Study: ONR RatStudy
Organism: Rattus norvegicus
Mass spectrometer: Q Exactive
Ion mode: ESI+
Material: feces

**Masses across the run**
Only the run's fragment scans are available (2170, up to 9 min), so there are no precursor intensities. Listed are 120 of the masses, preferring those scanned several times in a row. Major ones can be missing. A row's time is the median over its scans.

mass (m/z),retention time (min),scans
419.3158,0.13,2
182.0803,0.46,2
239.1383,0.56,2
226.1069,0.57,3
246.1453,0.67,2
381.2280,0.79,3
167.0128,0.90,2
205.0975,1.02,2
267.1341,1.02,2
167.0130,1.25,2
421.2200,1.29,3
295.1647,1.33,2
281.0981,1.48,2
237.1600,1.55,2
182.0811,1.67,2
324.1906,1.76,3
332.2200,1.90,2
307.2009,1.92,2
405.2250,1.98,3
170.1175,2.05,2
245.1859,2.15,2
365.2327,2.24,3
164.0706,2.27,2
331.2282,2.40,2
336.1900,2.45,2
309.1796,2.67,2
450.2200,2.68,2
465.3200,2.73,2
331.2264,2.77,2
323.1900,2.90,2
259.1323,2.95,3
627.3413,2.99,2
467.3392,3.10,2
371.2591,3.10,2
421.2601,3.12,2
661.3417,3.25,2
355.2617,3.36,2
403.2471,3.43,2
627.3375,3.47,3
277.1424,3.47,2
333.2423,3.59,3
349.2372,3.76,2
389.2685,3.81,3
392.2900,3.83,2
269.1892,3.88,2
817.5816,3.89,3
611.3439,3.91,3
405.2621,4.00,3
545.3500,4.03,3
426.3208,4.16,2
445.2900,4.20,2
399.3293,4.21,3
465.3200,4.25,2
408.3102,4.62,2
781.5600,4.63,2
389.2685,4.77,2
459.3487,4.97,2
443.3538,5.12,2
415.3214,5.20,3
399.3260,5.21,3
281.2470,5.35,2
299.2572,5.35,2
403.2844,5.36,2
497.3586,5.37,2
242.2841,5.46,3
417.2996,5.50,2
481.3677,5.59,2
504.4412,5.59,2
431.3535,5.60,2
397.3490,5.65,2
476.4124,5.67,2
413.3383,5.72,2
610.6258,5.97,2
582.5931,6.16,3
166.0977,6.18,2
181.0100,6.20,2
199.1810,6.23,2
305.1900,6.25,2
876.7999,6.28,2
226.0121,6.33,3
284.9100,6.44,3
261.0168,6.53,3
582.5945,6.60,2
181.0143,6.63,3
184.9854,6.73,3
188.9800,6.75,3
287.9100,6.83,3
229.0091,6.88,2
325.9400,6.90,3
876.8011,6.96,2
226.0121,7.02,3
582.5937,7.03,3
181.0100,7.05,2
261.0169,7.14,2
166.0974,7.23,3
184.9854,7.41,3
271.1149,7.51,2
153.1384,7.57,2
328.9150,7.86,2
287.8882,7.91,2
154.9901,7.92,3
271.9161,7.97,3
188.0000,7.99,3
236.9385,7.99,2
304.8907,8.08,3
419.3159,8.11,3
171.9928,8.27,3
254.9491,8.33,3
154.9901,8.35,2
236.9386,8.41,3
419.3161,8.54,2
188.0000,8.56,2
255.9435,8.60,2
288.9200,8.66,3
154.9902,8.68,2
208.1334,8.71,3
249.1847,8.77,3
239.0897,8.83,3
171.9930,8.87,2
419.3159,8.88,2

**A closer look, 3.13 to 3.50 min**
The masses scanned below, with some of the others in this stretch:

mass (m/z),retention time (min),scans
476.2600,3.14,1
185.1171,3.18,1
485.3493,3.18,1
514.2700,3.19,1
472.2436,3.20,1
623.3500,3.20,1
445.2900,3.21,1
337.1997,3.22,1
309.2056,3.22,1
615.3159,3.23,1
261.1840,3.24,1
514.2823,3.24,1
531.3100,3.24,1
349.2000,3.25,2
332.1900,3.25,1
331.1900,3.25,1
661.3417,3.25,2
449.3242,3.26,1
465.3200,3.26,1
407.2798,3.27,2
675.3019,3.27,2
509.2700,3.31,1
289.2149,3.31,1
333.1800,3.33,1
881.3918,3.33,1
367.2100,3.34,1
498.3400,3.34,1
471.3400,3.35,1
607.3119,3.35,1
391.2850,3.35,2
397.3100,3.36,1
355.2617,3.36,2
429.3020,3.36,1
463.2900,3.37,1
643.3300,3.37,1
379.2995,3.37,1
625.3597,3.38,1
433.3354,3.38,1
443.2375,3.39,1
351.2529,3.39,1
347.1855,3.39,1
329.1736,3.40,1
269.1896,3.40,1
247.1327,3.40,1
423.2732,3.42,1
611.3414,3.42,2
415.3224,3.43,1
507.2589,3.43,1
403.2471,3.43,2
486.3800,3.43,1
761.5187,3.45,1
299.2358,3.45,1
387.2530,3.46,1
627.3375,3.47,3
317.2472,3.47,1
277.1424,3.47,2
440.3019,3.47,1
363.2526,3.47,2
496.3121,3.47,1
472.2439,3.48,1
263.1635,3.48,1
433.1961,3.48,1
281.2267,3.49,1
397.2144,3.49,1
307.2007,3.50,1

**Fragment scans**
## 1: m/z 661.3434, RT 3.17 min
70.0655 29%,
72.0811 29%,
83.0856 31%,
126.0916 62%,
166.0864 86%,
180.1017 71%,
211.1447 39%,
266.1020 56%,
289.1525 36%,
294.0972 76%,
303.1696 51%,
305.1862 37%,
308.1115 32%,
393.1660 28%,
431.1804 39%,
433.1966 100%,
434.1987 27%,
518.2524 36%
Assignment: Tentative composition C33H49N4O10+.
Fragment ions: m/z 70.0655 C4H8N+; m/z 72.0811 C4H10N+; m/z 83.0856 C6H11+; m/z 126.0916 C7H12NO+; m/z 166.0864 C9H12NO2+; m/z 180.1017 C10H14NO2+; m/z 211.1447 C11H19N2O2+; m/z 266.1020 C13H16NO5+; m/z 294.0972 C14H16NO6+; m/z 303.1696 C17H23N2O3+; m/z 305.1862 C17H25N2O3+; m/z 393.1660 C19H25N2O7+; m/z 433.1966 C22H29N2O7+

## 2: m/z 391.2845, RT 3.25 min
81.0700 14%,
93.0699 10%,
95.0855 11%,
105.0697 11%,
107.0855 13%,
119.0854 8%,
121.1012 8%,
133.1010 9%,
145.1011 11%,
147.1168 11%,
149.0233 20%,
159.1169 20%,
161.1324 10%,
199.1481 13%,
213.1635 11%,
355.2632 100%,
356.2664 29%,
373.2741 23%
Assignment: The ion is C24H39O4+. Class: Steroids and steroid derivatives.
Fragment ions: m/z 81.0700 C6H9+; m/z 93.0699 C7H9+; m/z 95.0855 C7H11+; m/z 105.0697 C8H9+; m/z 107.0855 C8H11+; m/z 119.0854 C9H11+; m/z 145.1011 C11H13+; m/z 147.1168 C11H15+; m/z 149.0233 C8H5O3+; m/z 159.1169 C12H15+; m/z 161.1324 C12H17+; m/z 199.1481 C15H19+; m/z 213.1635 C16H21+; m/z 355.2632 C24H35O2+ loss of 2 H2O; m/z 373.2741 C24H37O3+ loss of H2O

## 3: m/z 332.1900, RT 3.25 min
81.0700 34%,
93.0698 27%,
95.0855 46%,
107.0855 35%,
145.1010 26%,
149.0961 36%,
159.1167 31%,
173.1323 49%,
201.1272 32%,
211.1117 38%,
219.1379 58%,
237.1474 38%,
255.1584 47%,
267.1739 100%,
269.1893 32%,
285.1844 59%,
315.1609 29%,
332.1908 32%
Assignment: Tentative composition C16H30NO4S+. A better scan would help confirm this.
Fragment ions: m/z 81.0700 C6H9+; m/z 93.0698 C7H9+; m/z 95.0855 C7H11+; m/z 107.0855 C8H11+; m/z 145.1010 C11H13+; m/z 149.0961 C10H13O+; m/z 159.1167 C12H15+; m/z 173.1323 C13H17+; m/z 201.1272 C14H17O+; m/z 219.1379 C14H19O2+; m/z 237.1474 C14H21O3+; m/z 255.1584 C14H23O4+ loss of C2H7NS; m/z 315.1609 C16H27O4S+ loss of NH3; m/z 332.1908 precursor

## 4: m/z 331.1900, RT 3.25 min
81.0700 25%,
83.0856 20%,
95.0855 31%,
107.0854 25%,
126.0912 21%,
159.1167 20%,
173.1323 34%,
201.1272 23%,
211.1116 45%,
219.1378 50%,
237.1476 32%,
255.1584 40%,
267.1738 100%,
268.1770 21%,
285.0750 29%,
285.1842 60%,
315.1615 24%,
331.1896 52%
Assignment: The ion is C20H27O4+.
Fragment ions: m/z 81.0700 C6H9+; m/z 83.0856 C6H11+; m/z 95.0855 C7H11+; m/z 107.0854 C8H11+; m/z 159.1167 C12H15+; m/z 173.1323 C13H17+; m/z 201.1272 C14H17O+; m/z 211.1116 C15H15O+; m/z 219.1378 C14H19O2+; m/z 237.1476 C14H21O3+ loss of C6H6O; m/z 255.1584 C14H23O4+ loss of C6H4; m/z 267.1738 C19H23O+ loss of CH2O2 + H2O; m/z 285.1842 C19H25O2+ loss of CH2O2; m/z 331.1896 precursor

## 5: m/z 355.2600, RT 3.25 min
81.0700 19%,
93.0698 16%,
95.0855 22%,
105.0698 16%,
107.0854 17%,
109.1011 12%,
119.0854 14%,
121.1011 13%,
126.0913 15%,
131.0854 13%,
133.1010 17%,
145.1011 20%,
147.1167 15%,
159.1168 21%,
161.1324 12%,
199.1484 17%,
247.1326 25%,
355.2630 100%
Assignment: The ion is C24H35O2+. Class: Steroids and steroid derivatives.
Fragment ions: m/z 81.0700 C6H9+; m/z 93.0698 C7H9+; m/z 95.0855 C7H11+; m/z 105.0698 C8H9+; m/z 107.0854 C8H11+; m/z 109.1011 C8H13+; m/z 119.0854 C9H11+; m/z 131.0854 C10H11+; m/z 145.1011 C11H13+; m/z 147.1167 C11H15+; m/z 159.1168 C12H15+; m/z 161.1324 C12H17+; m/z 199.1484 C15H19+; m/z 355.2630 precursor

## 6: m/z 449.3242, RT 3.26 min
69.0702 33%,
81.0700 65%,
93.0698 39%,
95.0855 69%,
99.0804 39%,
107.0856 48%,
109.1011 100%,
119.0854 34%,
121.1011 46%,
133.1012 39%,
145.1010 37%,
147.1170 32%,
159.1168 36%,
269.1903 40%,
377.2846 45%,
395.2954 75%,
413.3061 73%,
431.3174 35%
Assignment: The ion is C27H45O5+. Class: Steroids and steroid derivatives.
Fragment ions: m/z 69.0702 C5H9+; m/z 81.0700 C6H9+; m/z 93.0698 C7H9+; m/z 95.0855 C7H11+; m/z 99.0804 C6H11O+; m/z 107.0856 C8H11+; m/z 109.1011 C8H13+; m/z 119.0854 C9H11+; m/z 145.1010 C11H13+; m/z 147.1170 C11H15+; m/z 159.1168 C12H15+; m/z 377.2846 C27H37O+; m/z 395.2954 C27H39O2+ loss of 3 H2O; m/z 413.3061 C27H41O3+ loss of 2 H2O; m/z 431.3174 C27H43O4+ loss of H2O

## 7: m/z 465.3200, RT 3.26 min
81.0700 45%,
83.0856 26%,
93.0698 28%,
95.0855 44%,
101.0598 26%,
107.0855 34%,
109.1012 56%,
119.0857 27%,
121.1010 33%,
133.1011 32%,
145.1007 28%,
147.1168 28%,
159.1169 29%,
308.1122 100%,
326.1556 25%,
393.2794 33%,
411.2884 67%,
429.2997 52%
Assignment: The ion is C27H45O6+.
Fragment ions: m/z 81.0700 C6H9+; m/z 83.0856 C6H11+; m/z 93.0698 C7H9+; m/z 95.0855 C7H11+; m/z 101.0598 C5H9O2+; m/z 107.0855 C8H11+; m/z 109.1012 C8H13+; m/z 119.0857 C9H11+; m/z 145.1007 C11H13+; m/z 147.1168 C11H15+; m/z 159.1169 C12H15+; m/z 393.2794 C27H37O2+; m/z 411.2884 C27H39O3+ loss of 3 H2O; m/z 429.2997 C27H41O4+ loss of 2 H2O
Structure candidates for C27H44O6 [M+H]+, most likely first: Ecdysone, CC(C(O)CCC(C)(C)O)C1CCC2(O)C3=CC(=O)C4CC(O)C(O)CC4(C)C3CCC12C (11%); 2-Deoxy-20-hydroxyecdysone, CC(C)(O)CCC(O)C(C)(O)C1CCC2(O)C3=CC(=O)C4CC(O)CCC4(C)C3CCC12C (4%); other (85%)

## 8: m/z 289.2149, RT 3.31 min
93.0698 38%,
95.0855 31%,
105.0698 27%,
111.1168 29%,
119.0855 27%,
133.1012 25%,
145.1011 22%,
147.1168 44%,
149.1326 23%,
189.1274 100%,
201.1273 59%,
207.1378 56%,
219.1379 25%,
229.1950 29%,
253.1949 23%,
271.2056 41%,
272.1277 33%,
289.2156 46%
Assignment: The ion is C19H29O2+.
Fragment ions: m/z 93.0698 C7H9+; m/z 95.0855 C7H11+; m/z 105.0698 C8H9+; m/z 111.1168 C8H15+; m/z 119.0855 C9H11+; m/z 145.1011 C11H13+; m/z 147.1168 C11H15+; m/z 149.1326 C11H17+; m/z 189.1274 C13H17O+; m/z 201.1273 C14H17O+ loss of C5H12O; m/z 207.1378 C13H19O2+ loss of C6H10; m/z 219.1379 C14H19O2+ loss of C5H10; m/z 229.1950 C17H25+ loss of C2H4O2; m/z 253.1949 C19H25+ loss of 2 H2O; m/z 271.2056 C19H27O+ loss of H2O; m/z 289.2156 precursor

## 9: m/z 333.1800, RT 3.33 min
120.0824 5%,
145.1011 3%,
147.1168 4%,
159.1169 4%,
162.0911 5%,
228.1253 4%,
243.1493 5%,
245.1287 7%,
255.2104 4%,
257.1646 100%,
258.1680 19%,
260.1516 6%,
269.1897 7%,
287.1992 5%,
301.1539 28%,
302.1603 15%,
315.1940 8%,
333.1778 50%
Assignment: Candidate ion formulas, none certain: C18H25N2O4+, score 0.24. Mass differences fit CH4O to 301.1539.

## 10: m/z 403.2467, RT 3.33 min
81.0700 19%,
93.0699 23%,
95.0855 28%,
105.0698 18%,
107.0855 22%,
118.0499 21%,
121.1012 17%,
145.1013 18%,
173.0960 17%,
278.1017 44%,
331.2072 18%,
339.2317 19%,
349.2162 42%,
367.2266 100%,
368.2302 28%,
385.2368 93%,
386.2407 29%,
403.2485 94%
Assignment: Likely formula C24H34O5 ([M+H]+, ion C24H35O5+).
Fragment ions: m/z 81.0700 C6H9+; m/z 93.0699 C7H9+; m/z 95.0855 C7H11+; m/z 105.0698 C8H9+; m/z 107.0855 C8H11+; m/z 145.1013 C11H13+; m/z 173.0960 C12H13O+; m/z 331.2072 C24H27O+; m/z 339.2317 C23H31O2+ loss of CH2O2 + H2O; m/z 349.2162 C24H29O2+ loss of 3 H2O; m/z 367.2266 C24H31O3+ loss of 2 H2O; m/z 385.2368 C24H33O4+ loss of H2O; m/z 403.2485 precursor
Structure candidates for C24H34O5 [M+H]+, most likely first: CC(CCC(=O)O)C1CCC2C3CC(=O)C4CC(=O)CCC4(C)C3CC(=O)C12C (8%); 3,12,15-Trioxo-5beta-cholan-24-oic Acid, CC(CCC(=O)O)C1CC(=O)C2C3CCC4CC(=O)CCC4(C)C3CC(=O)C12C (3%); other (89%)

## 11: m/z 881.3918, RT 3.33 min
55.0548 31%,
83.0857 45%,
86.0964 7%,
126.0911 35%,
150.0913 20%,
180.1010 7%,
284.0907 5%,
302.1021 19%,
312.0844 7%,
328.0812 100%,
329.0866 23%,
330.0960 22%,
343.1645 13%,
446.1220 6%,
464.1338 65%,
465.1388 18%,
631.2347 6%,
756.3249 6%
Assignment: Tentative composition C48H57N4O12+. Another ion of the same compound would help confirm this.
Fragment ions: m/z 55.0548 C4H7+; m/z 83.0857 C6H11+; m/z 86.0964 C5H12N+; m/z 126.0911 C7H12NO+; m/z 150.0913 C9H12NO+; m/z 180.1010 C10H14NO2+; m/z 284.0907 C16H14NO4+; m/z 302.1021 C16H16NO5+; m/z 328.0812 C17H14NO6+; m/z 330.0960 C17H16NO6+; m/z 343.1645 C19H23N2O4+; m/z 464.1338 C25H22NO8+; m/z 631.2347 C39H35O8+; m/z 756.3249 C45H46N3O8+

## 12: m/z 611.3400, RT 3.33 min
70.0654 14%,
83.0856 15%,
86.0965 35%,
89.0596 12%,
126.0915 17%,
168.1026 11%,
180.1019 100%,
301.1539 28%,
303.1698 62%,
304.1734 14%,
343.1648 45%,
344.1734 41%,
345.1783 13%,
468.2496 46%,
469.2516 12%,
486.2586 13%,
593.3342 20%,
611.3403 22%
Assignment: Likely formula C33H46N4O7 ([M+H]+, ion C33H47N4O7+). Class: Tetrapyrroles and derivatives.
Fragment ions: m/z 70.0654 C4H8N+; m/z 83.0856 C6H11+; m/z 86.0965 C5H12N+; m/z 126.0915 C7H12NO+; m/z 168.1026 C9H14NO2+; m/z 180.1019 C10H14NO2+; m/z 301.1539 C17H21N2O3+; m/z 303.1698 C17H23N2O3+; m/z 343.1648 C19H23N2O4+; m/z 468.2496 C26H34N3O5+; m/z 486.2586 C26H36N3O6+; m/z 593.3342 C33H45N4O6+ loss of H2O; m/z 611.3403 precursor

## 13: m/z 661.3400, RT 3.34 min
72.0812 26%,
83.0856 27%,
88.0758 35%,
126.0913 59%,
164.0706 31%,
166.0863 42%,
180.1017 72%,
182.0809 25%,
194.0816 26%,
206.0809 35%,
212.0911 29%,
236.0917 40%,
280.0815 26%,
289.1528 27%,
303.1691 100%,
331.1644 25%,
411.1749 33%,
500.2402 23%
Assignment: Tentative composition C33H49N4O10+.
Fragment ions: m/z 72.0812 C4H10N+; m/z 83.0856 C6H11+; m/z 88.0758 C4H10NO+; m/z 126.0913 C7H12NO+; m/z 164.0706 C9H10NO2+; m/z 166.0863 C9H12NO2+; m/z 180.1017 C10H14NO2+; m/z 182.0809 C9H12NO3+; m/z 194.0816 C10H12NO3+; m/z 206.0809 C11H12NO3+; m/z 212.0911 C10H14NO4+; m/z 236.0917 C12H14NO4+; m/z 280.0815 C13H14NO6+; m/z 303.1691 C17H23N2O3+; m/z 331.1644 C18H23N2O4+

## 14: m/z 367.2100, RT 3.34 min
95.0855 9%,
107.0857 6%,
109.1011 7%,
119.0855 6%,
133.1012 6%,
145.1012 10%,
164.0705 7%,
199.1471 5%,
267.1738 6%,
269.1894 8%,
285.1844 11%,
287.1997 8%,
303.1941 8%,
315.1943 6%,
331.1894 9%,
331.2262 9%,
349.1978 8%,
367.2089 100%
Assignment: Likely formula C20H30O6 ([M+H]+, ion C20H31O6+). A better scan would help confirm this.
Fragment ions: m/z 95.0855 C7H11+; m/z 107.0857 C8H11+; m/z 109.1011 C8H13+; m/z 119.0855 C9H11+; m/z 145.1012 C11H13+; m/z 199.1471 C15H19+; m/z 267.1738 C19H23O+; m/z 269.1894 C19H25O+; m/z 285.1844 C19H25O2+; m/z 287.1997 C19H27O2+ loss of CH4O4; m/z 303.1941 C19H27O3+ loss of CH2O2 + H2O; m/z 331.1894 C20H27O4+ loss of 2 H2O; m/z 367.2089 precursor

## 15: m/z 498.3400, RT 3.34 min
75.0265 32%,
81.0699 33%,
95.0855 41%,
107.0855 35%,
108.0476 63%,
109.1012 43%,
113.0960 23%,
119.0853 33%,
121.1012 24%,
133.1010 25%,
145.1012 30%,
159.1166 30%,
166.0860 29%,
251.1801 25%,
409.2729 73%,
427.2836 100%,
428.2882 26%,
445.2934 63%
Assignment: Tentative composition C27H48NO7+. A better scan would help confirm this.
Fragment ions: m/z 81.0699 C6H9+; m/z 95.0855 C7H11+; m/z 107.0855 C8H11+; m/z 109.1012 C8H13+; m/z 113.0960 C7H13O+; m/z 119.0853 C9H11+; m/z 145.1012 C11H13+; m/z 159.1166 C12H15+; m/z 166.0860 C9H12NO2+; m/z 251.1801 C19H23+; m/z 409.2729 C27H37O3+; m/z 427.2836 C27H39O4+; m/z 445.2934 C27H41O5+ loss of 2 H2O + NH3

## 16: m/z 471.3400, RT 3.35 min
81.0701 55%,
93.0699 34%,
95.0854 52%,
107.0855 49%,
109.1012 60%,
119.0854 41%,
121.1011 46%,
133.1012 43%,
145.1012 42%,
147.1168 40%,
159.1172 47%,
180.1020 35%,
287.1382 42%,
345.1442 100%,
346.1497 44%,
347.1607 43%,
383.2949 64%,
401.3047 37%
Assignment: Small ions: 159.1172 C12H15+, 147.1168 C11H15+, 145.1012 C11H13+, 119.0854 C9H11+, 109.1012 C8H13+, 107.0855 C8H11+, 95.0854 C7H11+, 93.0699 C7H9+, 81.0701 C6H9+.

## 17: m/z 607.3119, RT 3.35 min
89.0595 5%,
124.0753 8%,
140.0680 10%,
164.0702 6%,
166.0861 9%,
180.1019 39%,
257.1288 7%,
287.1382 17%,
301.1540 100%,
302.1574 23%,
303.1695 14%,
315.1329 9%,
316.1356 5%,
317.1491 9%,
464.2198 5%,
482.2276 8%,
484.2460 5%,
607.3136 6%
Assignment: Likely formula C33H42N4O7 ([M+H]+, ion C33H43N4O7+). Class: Tetrapyrroles and derivatives.
Fragment ions: m/z 124.0753 C7H10NO+; m/z 140.0680 C5H8N4O+•; m/z 164.0702 C9H10NO2+; m/z 166.0861 C9H12NO2+; m/z 180.1019 C10H14NO2+; m/z 257.1288 C15H17N2O2+; m/z 287.1382 C16H19N2O3+; m/z 301.1540 C17H21N2O3+; m/z 303.1695 C17H23N2O3+; m/z 315.1329 C17H19N2O4+; m/z 316.1356 C21H18NO2+; m/z 317.1491 C17H21N2O4+; m/z 482.2276 C26H32N3O6+; m/z 607.3136 precursor

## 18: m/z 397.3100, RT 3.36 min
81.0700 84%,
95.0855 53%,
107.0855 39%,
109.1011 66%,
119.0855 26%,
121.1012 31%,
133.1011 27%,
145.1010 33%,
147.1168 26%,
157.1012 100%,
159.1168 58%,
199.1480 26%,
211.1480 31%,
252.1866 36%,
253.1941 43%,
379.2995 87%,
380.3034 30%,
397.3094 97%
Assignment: The ion is C27H41O2+. Class: Steroids and steroid derivatives.
Fragment ions: m/z 81.0700 C6H9+; m/z 95.0855 C7H11+; m/z 107.0855 C8H11+; m/z 109.1011 C8H13+; m/z 119.0855 C9H11+; m/z 145.1010 C11H13+; m/z 147.1168 C11H15+; m/z 157.1012 C12H13+; m/z 159.1168 C12H15+; m/z 199.1480 C15H19+; m/z 211.1480 C16H19+; m/z 252.1866 C19H24+•; m/z 253.1941 C19H25+; m/z 379.2995 C27H39O+ loss of H2O; m/z 397.3094 precursor

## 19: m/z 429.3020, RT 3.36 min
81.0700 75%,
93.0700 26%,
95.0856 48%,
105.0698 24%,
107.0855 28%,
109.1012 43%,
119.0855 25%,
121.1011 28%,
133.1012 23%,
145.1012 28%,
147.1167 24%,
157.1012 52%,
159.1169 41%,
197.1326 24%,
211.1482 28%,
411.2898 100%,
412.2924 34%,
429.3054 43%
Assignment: Level 3: related to the [M+H-H2O]+ ion of Gitoxigenin, CC12CCC(O)CC1CCC1C2CCC2(C)C(C3=CC(=O)OC3)C(O)CC12O, with +C4H8 (+56.0626 Da). That gives C27H41O4+. Treat the relationship as a lead only.
Fragment ions: m/z 81.0700 C6H9+; m/z 93.0700 C7H9+; m/z 95.0856 C7H11+; m/z 105.0698 C8H9+; m/z 107.0855 C8H11+; m/z 109.1012 C8H13+; m/z 119.0855 C9H11+; m/z 145.1012 C11H13+; m/z 147.1167 C11H15+; m/z 157.1012 C12H13+; m/z 159.1169 C12H15+; m/z 197.1326 C15H17+; m/z 211.1482 C16H19+; m/z 411.2898 C27H39O3+ loss of H2O

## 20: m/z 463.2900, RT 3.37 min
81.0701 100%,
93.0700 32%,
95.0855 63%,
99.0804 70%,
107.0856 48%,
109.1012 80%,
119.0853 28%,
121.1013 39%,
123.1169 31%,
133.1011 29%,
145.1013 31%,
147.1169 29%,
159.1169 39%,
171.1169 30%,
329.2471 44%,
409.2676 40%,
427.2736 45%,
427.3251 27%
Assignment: Candidate ion formulas, none certain: C23H43O9+, score 0.37. Small ions: 171.1169 C13H15+, 159.1169 C12H15+, 147.1169 C11H15+, 145.1013 C11H13+, 123.1169 C9H15+, 119.0853 C9H11+, 109.1012 C8H13+, 107.0856 C8H11+, 95.0855 C7H11+, 93.0700 C7H9+, 81.0701 C6H9+.

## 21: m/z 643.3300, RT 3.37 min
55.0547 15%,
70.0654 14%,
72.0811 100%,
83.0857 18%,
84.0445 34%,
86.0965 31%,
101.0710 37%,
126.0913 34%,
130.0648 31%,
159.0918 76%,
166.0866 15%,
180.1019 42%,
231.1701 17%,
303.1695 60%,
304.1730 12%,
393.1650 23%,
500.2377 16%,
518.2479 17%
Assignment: Likely formula C33H46N4O9 ([M+H]+, ion C33H47N4O9+). A better scan would help confirm this.
Fragment ions: m/z 55.0547 C4H7+; m/z 70.0654 C4H8N+; m/z 72.0811 C4H10N+; m/z 83.0857 C6H11+; m/z 84.0445 C4H6NO+; m/z 86.0965 C5H12N+; m/z 101.0710 C4H9N2O+; m/z 126.0913 C7H12NO+; m/z 130.0648 C9H8N+; m/z 159.0918 C10H11N2+; m/z 166.0866 C9H12NO2+; m/z 180.1019 C10H14NO2+; m/z 231.1701 C11H23N2O3+; m/z 303.1695 C17H23N2O3+; m/z 393.1650 C19H25N2O7+; m/z 500.2377 C26H34N3O7+; m/z 518.2479 C26H36N3O8+

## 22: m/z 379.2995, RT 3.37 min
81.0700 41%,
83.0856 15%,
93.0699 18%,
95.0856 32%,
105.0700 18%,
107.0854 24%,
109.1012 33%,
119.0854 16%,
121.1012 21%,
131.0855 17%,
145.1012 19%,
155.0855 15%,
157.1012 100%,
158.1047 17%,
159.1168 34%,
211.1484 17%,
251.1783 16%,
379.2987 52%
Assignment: The ion is C27H39O+. Class: Steroids and steroid derivatives.
Fragment ions: m/z 81.0700 C6H9+; m/z 83.0856 C6H11+; m/z 93.0699 C7H9+; m/z 95.0856 C7H11+; m/z 105.0700 C8H9+; m/z 107.0854 C8H11+; m/z 109.1012 C8H13+; m/z 119.0854 C9H11+; m/z 131.0855 C10H11+; m/z 145.1012 C11H13+; m/z 155.0855 C12H11+; m/z 157.1012 C12H13+; m/z 159.1168 C12H15+; m/z 211.1484 C16H19+; m/z 251.1783 C19H23+; m/z 379.2987 precursor

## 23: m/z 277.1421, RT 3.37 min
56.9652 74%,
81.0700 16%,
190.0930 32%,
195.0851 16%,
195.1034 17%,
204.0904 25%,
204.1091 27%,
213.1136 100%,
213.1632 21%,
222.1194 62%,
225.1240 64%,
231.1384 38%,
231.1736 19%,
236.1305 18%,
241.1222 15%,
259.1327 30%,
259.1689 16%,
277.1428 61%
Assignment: The ion is C16H21O4+.

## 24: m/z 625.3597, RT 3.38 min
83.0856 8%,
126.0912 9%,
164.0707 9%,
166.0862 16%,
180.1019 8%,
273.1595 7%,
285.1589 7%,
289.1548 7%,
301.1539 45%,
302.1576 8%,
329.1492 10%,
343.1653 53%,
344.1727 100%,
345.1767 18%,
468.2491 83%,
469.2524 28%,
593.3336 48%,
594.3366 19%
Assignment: Likely formula C34H48N4O7 ([M+H]+, ion C34H49N4O7+). Class: Tetrapyrroles and derivatives.
Fragment ions: m/z 83.0856 C6H11+; m/z 126.0912 C7H12NO+; m/z 164.0707 C9H10NO2+; m/z 166.0862 C9H12NO2+; m/z 180.1019 C10H14NO2+; m/z 273.1595 C16H21N2O2+; m/z 285.1589 C17H21N2O2+; m/z 289.1548 C16H21N2O3+; m/z 301.1539 C17H21N2O3+; m/z 329.1492 C18H21N2O4+; m/z 343.1653 C19H23N2O4+; m/z 468.2491 C26H34N3O5+; m/z 593.3336 C33H45N4O6+ loss of CH4O

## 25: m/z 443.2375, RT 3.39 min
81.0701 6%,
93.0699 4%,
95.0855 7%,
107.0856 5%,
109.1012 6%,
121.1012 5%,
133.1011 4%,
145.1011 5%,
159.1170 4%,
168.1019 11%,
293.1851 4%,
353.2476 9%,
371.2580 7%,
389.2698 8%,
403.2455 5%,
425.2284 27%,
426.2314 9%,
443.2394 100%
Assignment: Likely formula C24H36O6 ([M+Na]+, ion C24H36NaO6+).
Fragment ions: m/z 81.0701 C6H9+; m/z 93.0699 C7H9+; m/z 95.0855 C7H11+; m/z 107.0856 C8H11+; m/z 109.1012 C8H13+; m/z 145.1011 C11H13+; m/z 159.1170 C12H15+; m/z 425.2284 C24H34NaO5+ loss of H2O; m/z 443.2394 precursor

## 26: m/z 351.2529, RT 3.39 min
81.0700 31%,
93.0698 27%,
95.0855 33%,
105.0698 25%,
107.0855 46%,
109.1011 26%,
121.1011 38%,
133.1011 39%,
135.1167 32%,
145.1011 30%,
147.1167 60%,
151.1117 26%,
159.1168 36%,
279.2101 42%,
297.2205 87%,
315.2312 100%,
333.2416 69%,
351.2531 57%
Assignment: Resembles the [M+H-H2O]+ spectrum of aphidicolin (CC1(CO)C(O)CCC2(C)C1CCC1CC3CC12CCC3(O)CO, m/z 321.2424); the precursor differs by +CH2O. That gives C21H35O4+. The formula is firmer than the structure.
Fragment ions: m/z 81.0700 C6H9+; m/z 93.0698 C7H9+; m/z 95.0855 C7H11+; m/z 105.0698 C8H9+; m/z 107.0855 C8H11+; m/z 109.1011 C8H13+; m/z 135.1167 C10H15+; m/z 145.1011 C11H13+; m/z 147.1167 C11H15+; m/z 151.1117 C10H15O+; m/z 159.1168 C12H15+; m/z 297.2205 C21H29O+ loss of 3 H2O; m/z 315.2312 C21H31O2+ loss of 2 H2O; m/z 333.2416 C21H33O3+ loss of H2O; m/z 351.2531 precursor

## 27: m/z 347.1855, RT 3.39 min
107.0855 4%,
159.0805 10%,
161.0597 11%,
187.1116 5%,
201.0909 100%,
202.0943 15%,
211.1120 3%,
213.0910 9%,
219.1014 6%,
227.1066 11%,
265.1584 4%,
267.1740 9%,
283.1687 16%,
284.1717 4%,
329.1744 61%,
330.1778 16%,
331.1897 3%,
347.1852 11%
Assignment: The ion is C20H27O5+.
Fragment ions: m/z 159.0805 C11H11O+; m/z 161.0597 C10H9O2+; m/z 187.1116 C13H15O+; m/z 201.0909 C13H13O2+; m/z 213.0910 C14H13O2+; m/z 219.1014 C13H15O3+; m/z 227.1066 C15H15O2+; m/z 267.1740 C19H23O+ loss of CH4O4; m/z 283.1687 C19H23O2+ loss of CH2O2 + H2O; m/z 329.1744 C20H25O4+ loss of H2O; m/z 347.1852 precursor

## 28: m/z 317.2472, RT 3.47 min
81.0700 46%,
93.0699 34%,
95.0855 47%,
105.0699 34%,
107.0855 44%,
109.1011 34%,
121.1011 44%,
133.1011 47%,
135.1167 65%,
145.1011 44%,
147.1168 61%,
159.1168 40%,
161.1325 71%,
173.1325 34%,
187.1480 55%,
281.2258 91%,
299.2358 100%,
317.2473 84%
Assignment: Formula C21H32O2, ion [M+H]+. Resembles pregnenolone (CC(=O)C1CCC2C3CC=C4CC(O)CCC4(C)C3CCC12C) but not peak for peak; possibly an isomer.
Fragment ions: m/z 81.0700 C6H9+; m/z 93.0699 C7H9+; m/z 95.0855 C7H11+; m/z 105.0699 C8H9+; m/z 107.0855 C8H11+; m/z 109.1011 C8H13+; m/z 135.1167 C10H15+; m/z 145.1011 C11H13+; m/z 147.1168 C11H15+; m/z 159.1168 C12H15+; m/z 161.1325 C12H17+; m/z 173.1325 C13H17+; m/z 187.1480 C14H19+; m/z 281.2258 C21H29+ loss of 2 H2O; m/z 299.2358 C21H31O+ loss of H2O; m/z 317.2473 precursor

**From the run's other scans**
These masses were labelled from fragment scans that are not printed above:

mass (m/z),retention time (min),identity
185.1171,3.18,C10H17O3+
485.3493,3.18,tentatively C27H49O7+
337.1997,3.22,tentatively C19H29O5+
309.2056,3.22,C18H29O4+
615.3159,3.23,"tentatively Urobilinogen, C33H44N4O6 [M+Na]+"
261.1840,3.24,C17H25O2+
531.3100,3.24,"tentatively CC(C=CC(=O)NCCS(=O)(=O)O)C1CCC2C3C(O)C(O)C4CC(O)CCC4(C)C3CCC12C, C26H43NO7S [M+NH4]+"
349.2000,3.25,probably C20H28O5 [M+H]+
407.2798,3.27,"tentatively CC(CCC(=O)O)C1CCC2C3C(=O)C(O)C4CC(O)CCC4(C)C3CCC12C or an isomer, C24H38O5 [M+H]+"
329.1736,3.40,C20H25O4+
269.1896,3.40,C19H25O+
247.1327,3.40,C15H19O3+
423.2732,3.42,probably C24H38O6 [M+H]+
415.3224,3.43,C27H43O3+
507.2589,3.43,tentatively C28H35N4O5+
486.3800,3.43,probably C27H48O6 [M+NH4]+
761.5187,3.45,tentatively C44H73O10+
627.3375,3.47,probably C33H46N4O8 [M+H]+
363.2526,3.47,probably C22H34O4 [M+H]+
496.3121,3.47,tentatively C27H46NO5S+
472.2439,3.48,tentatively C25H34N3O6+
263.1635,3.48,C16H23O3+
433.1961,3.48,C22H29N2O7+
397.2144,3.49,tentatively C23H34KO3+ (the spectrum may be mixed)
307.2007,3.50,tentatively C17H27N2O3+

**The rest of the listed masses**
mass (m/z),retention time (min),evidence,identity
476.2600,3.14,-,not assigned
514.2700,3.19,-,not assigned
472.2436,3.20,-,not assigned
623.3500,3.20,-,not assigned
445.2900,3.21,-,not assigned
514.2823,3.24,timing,probably [M+H]+ of the molecule that gives 531.3100 (C26H43NO7S)
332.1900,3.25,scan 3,tentatively C16H30NO4S+
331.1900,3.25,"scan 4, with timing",probably [M+H-H2O]+ of the molecule that gives 349.2000 (C20H28O5)
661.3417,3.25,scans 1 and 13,tentatively C33H49N4O10+
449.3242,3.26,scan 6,C27H45O5+
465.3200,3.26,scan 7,C27H45O6+
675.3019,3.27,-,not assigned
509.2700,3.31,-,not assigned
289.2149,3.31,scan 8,C19H29O2+
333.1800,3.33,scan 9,not assigned
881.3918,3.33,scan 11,tentatively C48H57N4O12+
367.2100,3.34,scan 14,probably C20H30O6 [M+H]+
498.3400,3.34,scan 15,tentatively C27H48NO7+
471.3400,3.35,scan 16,not assigned
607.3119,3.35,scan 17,probably C33H42N4O7 [M+H]+
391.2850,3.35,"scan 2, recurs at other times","C24H39O4+ (perhaps background, or a peak's tail)"
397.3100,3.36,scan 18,C27H41O2+
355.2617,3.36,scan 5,C24H35O2+
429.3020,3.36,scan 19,C27H41O4+
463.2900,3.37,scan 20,not assigned
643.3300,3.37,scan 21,probably C33H46N4O9 [M+H]+
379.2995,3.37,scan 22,C27H39O+
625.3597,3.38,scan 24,probably C34H48N4O7 [M+H]+
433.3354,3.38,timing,probably [M+H-2H2O]+ of the molecule that gives 486.3800 (C27H48O6)
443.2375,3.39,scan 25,probably C24H36O6 [M+Na]+
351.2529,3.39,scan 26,C21H35O4+
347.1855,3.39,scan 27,C20H27O5+
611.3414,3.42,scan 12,probably C33H46N4O7 [M+H]+
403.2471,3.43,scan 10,probably C24H34O5 [M+H]+
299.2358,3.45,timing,probably [M+H-H2O]+ of the molecule that gives 317.2472 (tentatively pregnenolone or an isomer)
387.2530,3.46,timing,probably [M+H-2H2O]+ of the molecule that gives 423.2732 (C24H38O6)
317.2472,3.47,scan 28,"tentatively pregnenolone or an isomer, C21H32O2 [M+H]+"
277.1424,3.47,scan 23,probably C16H21O4+
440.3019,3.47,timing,probably [M+NH4]+ of the molecule that gives 423.2732 (C24H38O6)
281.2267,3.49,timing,probably [M+H-2H2O]+ of the molecule that gives 317.2472 (tentatively pregnenolone or an isomer)

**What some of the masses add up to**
- At 3.24 min, 2 masses probably come from one molecule, tentatively CC(C=CC(=O)NCCS(=O)(=O)O)C1CCC2C3C(O)C(O)C4CC(O)CCC4(C)C3CCC12C (C26H43NO7S): 531.3100 [M+NH4]+ and 514.2823 [M+H]+.
- At 3.25 min, 2 masses probably come from one molecule, C20H28O5: 349.2000 [M+H]+ and 331.1900 [M+H-H2O]+.
- At 3.42 min, 3 masses probably come from one molecule, C24H38O6: 423.2732 [M+H]+, 440.3019 [M+NH4]+ and 387.2530 [M+H-2H2O]+.
- At 3.43 min, 2 masses probably come from one molecule, C27H48O6: 486.3800 [M+NH4]+ and 433.3354 [M+H-2H2O]+.
- At 3.47 min, 3 masses probably come from one molecule, tentatively pregnenolone or an isomer (C21H32O2): 317.2472 [M+H]+, 299.2358 [M+H-H2O]+ and 281.2267 [M+H-2H2O]+.